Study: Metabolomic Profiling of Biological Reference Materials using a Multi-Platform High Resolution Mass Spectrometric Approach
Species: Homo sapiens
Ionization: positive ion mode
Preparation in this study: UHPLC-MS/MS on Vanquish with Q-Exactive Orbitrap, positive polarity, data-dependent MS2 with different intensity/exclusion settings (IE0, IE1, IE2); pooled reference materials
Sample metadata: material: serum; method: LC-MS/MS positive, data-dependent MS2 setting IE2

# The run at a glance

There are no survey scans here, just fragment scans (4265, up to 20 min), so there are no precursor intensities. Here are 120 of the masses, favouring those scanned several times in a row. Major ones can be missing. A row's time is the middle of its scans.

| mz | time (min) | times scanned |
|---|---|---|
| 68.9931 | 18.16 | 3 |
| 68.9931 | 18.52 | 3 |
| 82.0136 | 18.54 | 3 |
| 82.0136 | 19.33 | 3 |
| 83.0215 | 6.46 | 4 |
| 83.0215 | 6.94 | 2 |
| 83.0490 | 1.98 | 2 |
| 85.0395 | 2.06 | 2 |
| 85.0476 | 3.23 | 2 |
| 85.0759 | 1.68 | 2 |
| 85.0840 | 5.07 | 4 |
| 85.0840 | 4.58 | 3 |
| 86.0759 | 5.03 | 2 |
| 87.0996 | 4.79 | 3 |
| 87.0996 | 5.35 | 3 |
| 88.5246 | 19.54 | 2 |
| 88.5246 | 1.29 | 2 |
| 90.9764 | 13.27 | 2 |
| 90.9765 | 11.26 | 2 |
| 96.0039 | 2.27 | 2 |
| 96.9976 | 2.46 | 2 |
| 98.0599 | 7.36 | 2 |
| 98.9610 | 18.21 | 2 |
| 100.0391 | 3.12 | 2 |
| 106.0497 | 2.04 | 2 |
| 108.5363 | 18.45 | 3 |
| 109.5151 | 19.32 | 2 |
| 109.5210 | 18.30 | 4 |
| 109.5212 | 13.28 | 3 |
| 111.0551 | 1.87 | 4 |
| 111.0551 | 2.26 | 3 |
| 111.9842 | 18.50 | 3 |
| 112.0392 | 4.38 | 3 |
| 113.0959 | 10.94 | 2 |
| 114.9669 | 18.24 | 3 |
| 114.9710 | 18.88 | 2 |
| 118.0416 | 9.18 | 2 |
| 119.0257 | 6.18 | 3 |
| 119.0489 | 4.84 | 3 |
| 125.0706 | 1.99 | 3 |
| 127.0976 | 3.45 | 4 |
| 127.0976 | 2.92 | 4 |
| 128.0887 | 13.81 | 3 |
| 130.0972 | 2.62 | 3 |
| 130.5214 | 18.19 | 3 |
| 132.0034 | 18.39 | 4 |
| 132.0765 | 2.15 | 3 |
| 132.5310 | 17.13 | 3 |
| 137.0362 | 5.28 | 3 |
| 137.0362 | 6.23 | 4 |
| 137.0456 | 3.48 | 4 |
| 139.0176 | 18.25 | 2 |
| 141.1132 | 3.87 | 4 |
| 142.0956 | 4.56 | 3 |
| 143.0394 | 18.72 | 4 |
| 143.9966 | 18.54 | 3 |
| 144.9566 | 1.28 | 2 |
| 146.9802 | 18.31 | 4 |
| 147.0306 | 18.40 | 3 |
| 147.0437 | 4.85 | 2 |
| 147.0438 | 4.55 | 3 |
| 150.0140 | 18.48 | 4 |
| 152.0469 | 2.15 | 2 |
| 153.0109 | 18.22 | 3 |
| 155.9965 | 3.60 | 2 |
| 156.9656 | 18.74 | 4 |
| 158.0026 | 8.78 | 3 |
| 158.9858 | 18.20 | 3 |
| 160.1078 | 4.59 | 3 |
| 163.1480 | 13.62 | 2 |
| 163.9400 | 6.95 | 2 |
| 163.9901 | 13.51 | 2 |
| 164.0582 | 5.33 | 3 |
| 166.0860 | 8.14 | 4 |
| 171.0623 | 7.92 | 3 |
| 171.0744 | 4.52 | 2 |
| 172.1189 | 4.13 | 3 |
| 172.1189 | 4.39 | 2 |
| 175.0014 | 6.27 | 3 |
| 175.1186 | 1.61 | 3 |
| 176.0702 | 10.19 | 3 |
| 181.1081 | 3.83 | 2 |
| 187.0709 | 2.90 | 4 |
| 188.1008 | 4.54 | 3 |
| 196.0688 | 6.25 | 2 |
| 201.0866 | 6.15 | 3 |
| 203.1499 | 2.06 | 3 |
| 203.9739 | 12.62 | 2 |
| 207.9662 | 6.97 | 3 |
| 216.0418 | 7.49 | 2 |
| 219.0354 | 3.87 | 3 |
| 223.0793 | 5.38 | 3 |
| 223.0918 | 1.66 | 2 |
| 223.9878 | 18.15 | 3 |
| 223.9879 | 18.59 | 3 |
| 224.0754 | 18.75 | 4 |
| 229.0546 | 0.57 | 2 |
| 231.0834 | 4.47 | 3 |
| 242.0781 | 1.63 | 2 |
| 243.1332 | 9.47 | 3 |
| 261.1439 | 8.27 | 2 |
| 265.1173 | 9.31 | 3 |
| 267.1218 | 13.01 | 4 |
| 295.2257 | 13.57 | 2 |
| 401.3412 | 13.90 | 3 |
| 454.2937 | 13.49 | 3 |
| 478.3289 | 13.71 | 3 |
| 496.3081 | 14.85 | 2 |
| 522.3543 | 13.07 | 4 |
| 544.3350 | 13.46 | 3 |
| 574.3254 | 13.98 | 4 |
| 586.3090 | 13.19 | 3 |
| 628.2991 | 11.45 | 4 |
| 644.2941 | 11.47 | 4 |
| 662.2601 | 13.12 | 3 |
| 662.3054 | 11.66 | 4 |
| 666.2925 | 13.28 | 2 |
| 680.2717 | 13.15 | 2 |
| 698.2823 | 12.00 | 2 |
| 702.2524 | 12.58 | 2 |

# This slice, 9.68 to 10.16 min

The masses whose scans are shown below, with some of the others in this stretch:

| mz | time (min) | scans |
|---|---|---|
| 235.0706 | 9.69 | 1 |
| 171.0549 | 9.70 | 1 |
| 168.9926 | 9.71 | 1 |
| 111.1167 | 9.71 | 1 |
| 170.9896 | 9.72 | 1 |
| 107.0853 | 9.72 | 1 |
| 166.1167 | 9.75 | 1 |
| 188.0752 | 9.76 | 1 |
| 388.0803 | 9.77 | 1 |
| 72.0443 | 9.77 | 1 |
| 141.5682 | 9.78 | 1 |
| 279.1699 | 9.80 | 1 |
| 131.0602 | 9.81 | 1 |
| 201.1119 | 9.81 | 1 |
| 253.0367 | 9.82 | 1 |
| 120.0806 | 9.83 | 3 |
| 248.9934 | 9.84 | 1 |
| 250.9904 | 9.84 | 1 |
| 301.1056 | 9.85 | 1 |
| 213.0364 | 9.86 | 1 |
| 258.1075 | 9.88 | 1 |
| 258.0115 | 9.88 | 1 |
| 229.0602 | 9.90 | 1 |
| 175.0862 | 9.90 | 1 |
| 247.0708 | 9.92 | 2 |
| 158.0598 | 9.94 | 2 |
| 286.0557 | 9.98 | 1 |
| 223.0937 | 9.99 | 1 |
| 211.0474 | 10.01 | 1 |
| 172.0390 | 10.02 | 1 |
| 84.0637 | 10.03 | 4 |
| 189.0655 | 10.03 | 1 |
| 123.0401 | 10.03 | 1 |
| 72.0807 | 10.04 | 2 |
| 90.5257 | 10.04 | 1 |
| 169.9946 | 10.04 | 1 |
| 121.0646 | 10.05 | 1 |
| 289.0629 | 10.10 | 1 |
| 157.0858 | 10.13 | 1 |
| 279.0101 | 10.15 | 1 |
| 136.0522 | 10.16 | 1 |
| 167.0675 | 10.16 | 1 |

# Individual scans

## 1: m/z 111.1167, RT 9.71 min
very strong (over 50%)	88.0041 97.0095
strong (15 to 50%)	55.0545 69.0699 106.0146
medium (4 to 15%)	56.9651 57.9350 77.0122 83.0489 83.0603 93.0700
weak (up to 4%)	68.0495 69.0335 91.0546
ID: Ion formula C8H15+; adduct and structure open. Some main peaks are unassigned, so the spectrum may be mixed.

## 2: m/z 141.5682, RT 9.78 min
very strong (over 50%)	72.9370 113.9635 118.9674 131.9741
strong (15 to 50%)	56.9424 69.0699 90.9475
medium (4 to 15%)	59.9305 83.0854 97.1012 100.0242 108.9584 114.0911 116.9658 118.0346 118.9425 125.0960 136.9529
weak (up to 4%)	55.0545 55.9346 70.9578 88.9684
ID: Not annotated.

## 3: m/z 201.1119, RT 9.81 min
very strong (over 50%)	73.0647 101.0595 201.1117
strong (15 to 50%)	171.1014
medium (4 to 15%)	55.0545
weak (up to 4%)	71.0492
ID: Ion formula C10H17O4+; adduct and structure open.
Peaks:
- 201.1117: precursor
- 171.1014: C9H15O3+ loss of CH2O
- 101.0595: C5H9O2+
- 73.0647: C4H9O+
- 55.0545: C4H7+

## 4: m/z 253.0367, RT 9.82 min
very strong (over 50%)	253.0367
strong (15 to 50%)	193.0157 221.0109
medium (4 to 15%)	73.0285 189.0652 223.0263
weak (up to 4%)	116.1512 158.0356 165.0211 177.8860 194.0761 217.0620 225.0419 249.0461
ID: Ion formula C11H10ClN2O3+; adduct and structure open.
Peaks:
- 253.0367: precursor
- 225.0419: C10H10ClN2O2+ loss of CO
- 223.0263: C10H8ClN2O2+ loss of CH2O
- 221.0109: C10H6ClN2O2+ loss of CH4O
- 193.0157: C9H6ClN2O+ loss of C2H4O2
- 189.0652: C10H9N2O2+ loss of CHClO
- 165.0211: C8H6ClN2+ loss of C3H4O3
- 73.0285: C3H5O2+

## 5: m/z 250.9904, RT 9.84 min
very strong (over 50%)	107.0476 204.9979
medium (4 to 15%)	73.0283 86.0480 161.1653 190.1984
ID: Tentative composition C7H4N2NaO7+.

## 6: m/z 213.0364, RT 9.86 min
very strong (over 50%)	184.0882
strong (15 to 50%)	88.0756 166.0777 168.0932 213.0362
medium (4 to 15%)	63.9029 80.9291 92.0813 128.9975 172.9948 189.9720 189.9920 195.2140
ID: Tentative composition C7H10NaO6+. Another ion of the same compound would help confirm this. Some main peaks are unassigned, so the spectrum may be mixed.

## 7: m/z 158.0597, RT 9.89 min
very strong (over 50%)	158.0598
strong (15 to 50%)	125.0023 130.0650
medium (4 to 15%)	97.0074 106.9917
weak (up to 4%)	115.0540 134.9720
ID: Ion formula C10H8NO+; adduct and structure open. Likely class: Indoles and derivatives.
Peaks:
- 158.0598: precursor
- 130.0650: C9H8N+ loss of CO
- 115.0540: C9H7+ loss of HNCO

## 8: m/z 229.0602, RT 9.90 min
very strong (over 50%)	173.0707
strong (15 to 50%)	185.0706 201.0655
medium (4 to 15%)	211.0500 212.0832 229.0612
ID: Ion C12H9N2O3+, likely [M+H]+ of C12H8N2O3; structure open.
Peaks:
- 229.0612: precursor
- 211.0500: C12H7N2O2+ loss of H2O
- 201.0655: C11H9N2O2+ loss of CO
- 185.0706: C11H9N2O+ loss of CO2
- 173.0707: C10H9N2O+ loss of C2O2

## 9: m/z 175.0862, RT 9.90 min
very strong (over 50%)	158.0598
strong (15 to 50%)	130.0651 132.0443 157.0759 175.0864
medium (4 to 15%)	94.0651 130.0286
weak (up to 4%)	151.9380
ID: Ion formula C10H11N2O+; adduct and structure open.
Peaks:
- 175.0864: precursor
- 158.0598: C10H8NO+ loss of NH3
- 157.0759: C10H9N2+ loss of H2O
- 132.0443: C8H6NO+ loss of C2H5N
- 130.0651: C9H8N+ loss of CH3NO
- 94.0651: C6H8N+ loss of C4H3NO

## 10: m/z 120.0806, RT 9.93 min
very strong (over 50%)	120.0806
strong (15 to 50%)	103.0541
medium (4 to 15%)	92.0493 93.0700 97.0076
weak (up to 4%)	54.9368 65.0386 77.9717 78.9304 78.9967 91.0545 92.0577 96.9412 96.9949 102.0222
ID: Ion formula C8H10N+; adduct and structure open.
Peaks:
- 120.0806: precursor
- 103.0541: C8H7+ loss of NH3
- 93.0700: C7H9+ loss of HCN
- 92.0493: C6H6N+ loss of C2H4
- 91.0545: C7H7+ loss of CH3N
- 65.0386: C5H5+ loss of C3H5N

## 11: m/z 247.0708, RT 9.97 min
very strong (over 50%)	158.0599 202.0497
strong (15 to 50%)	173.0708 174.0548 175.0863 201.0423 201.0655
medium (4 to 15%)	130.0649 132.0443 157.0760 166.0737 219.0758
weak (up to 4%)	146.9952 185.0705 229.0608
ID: Ion C12H11N2O4+, likely [M+H]+ of C12H10N2O4; structure open.
Chance of each structure for C12H10N2O4 [M+H]+:
- O=C1NC2(C(=O)O)CCC(=O)N2c2ccccc21: 0.15
- not listed: 0.85
Peaks:
- 219.0758: C11H11N2O3+ loss of CO
- 202.0497: C11H8NO3+ loss of CH3NO
- 201.0655: C11H9N2O2+ loss of CH2O2
- 201.0423: C11H7NO3+•
- 175.0863: C10H11N2O+ loss of C2O3
- 174.0548: C10H8NO2+ loss of C2H3NO2
- 173.0708: C10H9N2O+ loss of C2H2O3
- 158.0599: C10H8NO+ loss of C2H3NO3
- 157.0760: C10H9N2+ loss of C2H2O4
- 132.0443: C8H6NO+
- 130.0649: C9H8N+

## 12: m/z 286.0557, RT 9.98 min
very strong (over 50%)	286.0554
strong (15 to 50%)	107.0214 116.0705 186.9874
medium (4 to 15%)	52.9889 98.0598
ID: By mass alone: 116.0705 C5H10NO2+, 98.0598 C5H8NO+. Formula candidates: C11H12NO8+ 0.63. The first would be C11H11NO8 as [M+H]+.

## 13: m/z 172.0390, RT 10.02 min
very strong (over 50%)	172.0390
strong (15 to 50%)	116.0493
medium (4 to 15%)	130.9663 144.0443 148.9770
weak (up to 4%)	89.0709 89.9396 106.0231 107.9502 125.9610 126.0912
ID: Ion formula C10H6NO2+; adduct and structure open. Another ion of the same compound would help confirm this.
Peaks:
- 172.0390: precursor
- 144.0443: C9H6NO+ loss of CO
- 116.0493: C8H6N+ loss of C2O2

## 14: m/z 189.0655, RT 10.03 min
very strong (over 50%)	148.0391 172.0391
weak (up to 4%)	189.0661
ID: Ion formula C10H9N2O2+; adduct and structure open.
Peaks:
- 189.0661: precursor
- 172.0391: C10H6NO2+ loss of NH3
- 148.0391: C8H6NO2+ loss of C2H3N

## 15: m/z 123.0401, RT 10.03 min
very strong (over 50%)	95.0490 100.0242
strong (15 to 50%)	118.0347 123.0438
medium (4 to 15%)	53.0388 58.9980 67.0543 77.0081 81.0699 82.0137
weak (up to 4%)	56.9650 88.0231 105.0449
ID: Probably not a sample metabolite as such: magnesium adduct ion, MgC4H7N2O+.

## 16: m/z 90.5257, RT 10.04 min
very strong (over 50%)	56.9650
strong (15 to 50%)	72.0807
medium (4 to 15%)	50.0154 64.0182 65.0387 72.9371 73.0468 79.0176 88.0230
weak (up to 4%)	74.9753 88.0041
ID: No annotation.

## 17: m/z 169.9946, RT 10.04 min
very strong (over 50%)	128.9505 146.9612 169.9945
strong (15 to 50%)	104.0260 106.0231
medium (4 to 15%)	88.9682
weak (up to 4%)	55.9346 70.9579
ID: Reads as inorganic or metal-containing ion.

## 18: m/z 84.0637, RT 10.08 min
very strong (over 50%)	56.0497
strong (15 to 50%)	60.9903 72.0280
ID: Ion C4H7N2+, likely [M+H]+ of C4H6N2; structure open. What was isolated is the M+1 isotope of that ion.

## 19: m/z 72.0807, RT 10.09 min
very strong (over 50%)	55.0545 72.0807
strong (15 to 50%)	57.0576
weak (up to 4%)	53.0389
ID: Ion C4H10N+, likely [M+H]+ of C4H9N; structure open.
Chance of each structure:
- Pyrrolidine, C1CCNC1 as [M+H]+: 0.38
- 1-amino-2-methylpropan-2-ol, CC(C)(O)CN as [M+H-H2O]+: 0.05
- not listed: 0.57
Peaks:
- 72.0807: precursor
- 55.0545: C4H7+ loss of NH3

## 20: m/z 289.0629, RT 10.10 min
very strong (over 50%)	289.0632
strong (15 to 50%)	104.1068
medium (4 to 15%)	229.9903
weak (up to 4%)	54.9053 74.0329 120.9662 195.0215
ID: Mass differences fit C3H9N to 229.9903.

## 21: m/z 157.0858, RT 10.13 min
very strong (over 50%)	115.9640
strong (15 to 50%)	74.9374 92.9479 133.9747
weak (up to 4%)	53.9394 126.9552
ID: Reads as inorganic or metal-containing ion.

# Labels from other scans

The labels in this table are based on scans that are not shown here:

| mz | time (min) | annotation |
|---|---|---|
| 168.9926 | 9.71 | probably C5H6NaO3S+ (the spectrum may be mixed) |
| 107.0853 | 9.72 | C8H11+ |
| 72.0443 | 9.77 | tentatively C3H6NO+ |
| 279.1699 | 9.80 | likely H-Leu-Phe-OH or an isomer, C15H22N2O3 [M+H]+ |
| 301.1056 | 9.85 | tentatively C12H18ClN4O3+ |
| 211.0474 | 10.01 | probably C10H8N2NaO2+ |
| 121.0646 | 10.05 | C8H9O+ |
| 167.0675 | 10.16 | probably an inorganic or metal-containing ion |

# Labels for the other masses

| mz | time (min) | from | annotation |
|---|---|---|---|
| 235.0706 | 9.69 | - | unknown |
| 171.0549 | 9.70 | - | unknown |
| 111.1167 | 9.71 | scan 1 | probably C8H15+ (the spectrum may be mixed) |
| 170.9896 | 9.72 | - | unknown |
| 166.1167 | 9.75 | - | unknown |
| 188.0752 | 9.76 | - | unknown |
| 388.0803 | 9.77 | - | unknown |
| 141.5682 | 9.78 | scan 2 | unknown |
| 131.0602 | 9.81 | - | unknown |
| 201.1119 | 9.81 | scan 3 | C10H17O4+ |
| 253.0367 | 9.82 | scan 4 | C11H10ClN2O3+ |
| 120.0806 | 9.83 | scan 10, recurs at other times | C8H10N+ (perhaps background, or a peak's tail) |
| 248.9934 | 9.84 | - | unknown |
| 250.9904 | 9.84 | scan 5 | tentatively C7H4N2NaO7+ |
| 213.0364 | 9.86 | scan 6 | tentatively C7H10NaO6+ (the spectrum may be mixed) |
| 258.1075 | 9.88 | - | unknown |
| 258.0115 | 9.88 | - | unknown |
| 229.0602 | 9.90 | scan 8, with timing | probably [M+H-H2O]+ of the molecule that gives 247.0708 (C12H10N2O4) |
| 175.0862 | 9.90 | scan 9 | C10H11N2O+ |
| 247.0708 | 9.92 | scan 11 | probably C12H10N2O4 [M+H]+ |
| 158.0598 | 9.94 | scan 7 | C10H8NO+ |
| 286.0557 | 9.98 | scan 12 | unknown |
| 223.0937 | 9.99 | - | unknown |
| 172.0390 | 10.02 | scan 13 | probably C10H6NO2+ |
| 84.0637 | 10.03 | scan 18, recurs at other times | perhaps an isotope peak of C4H7N2+ (perhaps background, or a peak's tail) |
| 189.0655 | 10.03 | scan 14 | C10H9N2O2+ |
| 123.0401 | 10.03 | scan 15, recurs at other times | probably a magnesium adduct ion (perhaps background, or a peak's tail) |
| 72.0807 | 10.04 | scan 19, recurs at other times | probably C4H9N [M+H]+ (perhaps background, or a peak's tail) |
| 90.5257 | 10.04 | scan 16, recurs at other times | unknown (perhaps background, or a peak's tail) |
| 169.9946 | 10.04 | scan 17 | probably an inorganic or metal-containing ion |
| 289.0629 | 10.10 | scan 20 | unknown |
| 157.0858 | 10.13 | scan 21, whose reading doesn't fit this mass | unknown |
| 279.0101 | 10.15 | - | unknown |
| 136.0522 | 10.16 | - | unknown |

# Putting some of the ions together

- At 9.92 min, 2 masses probably come from one molecule, C12H10N2O4: 247.0708 [M+H]+ and 229.0602 [M+H-H2O]+.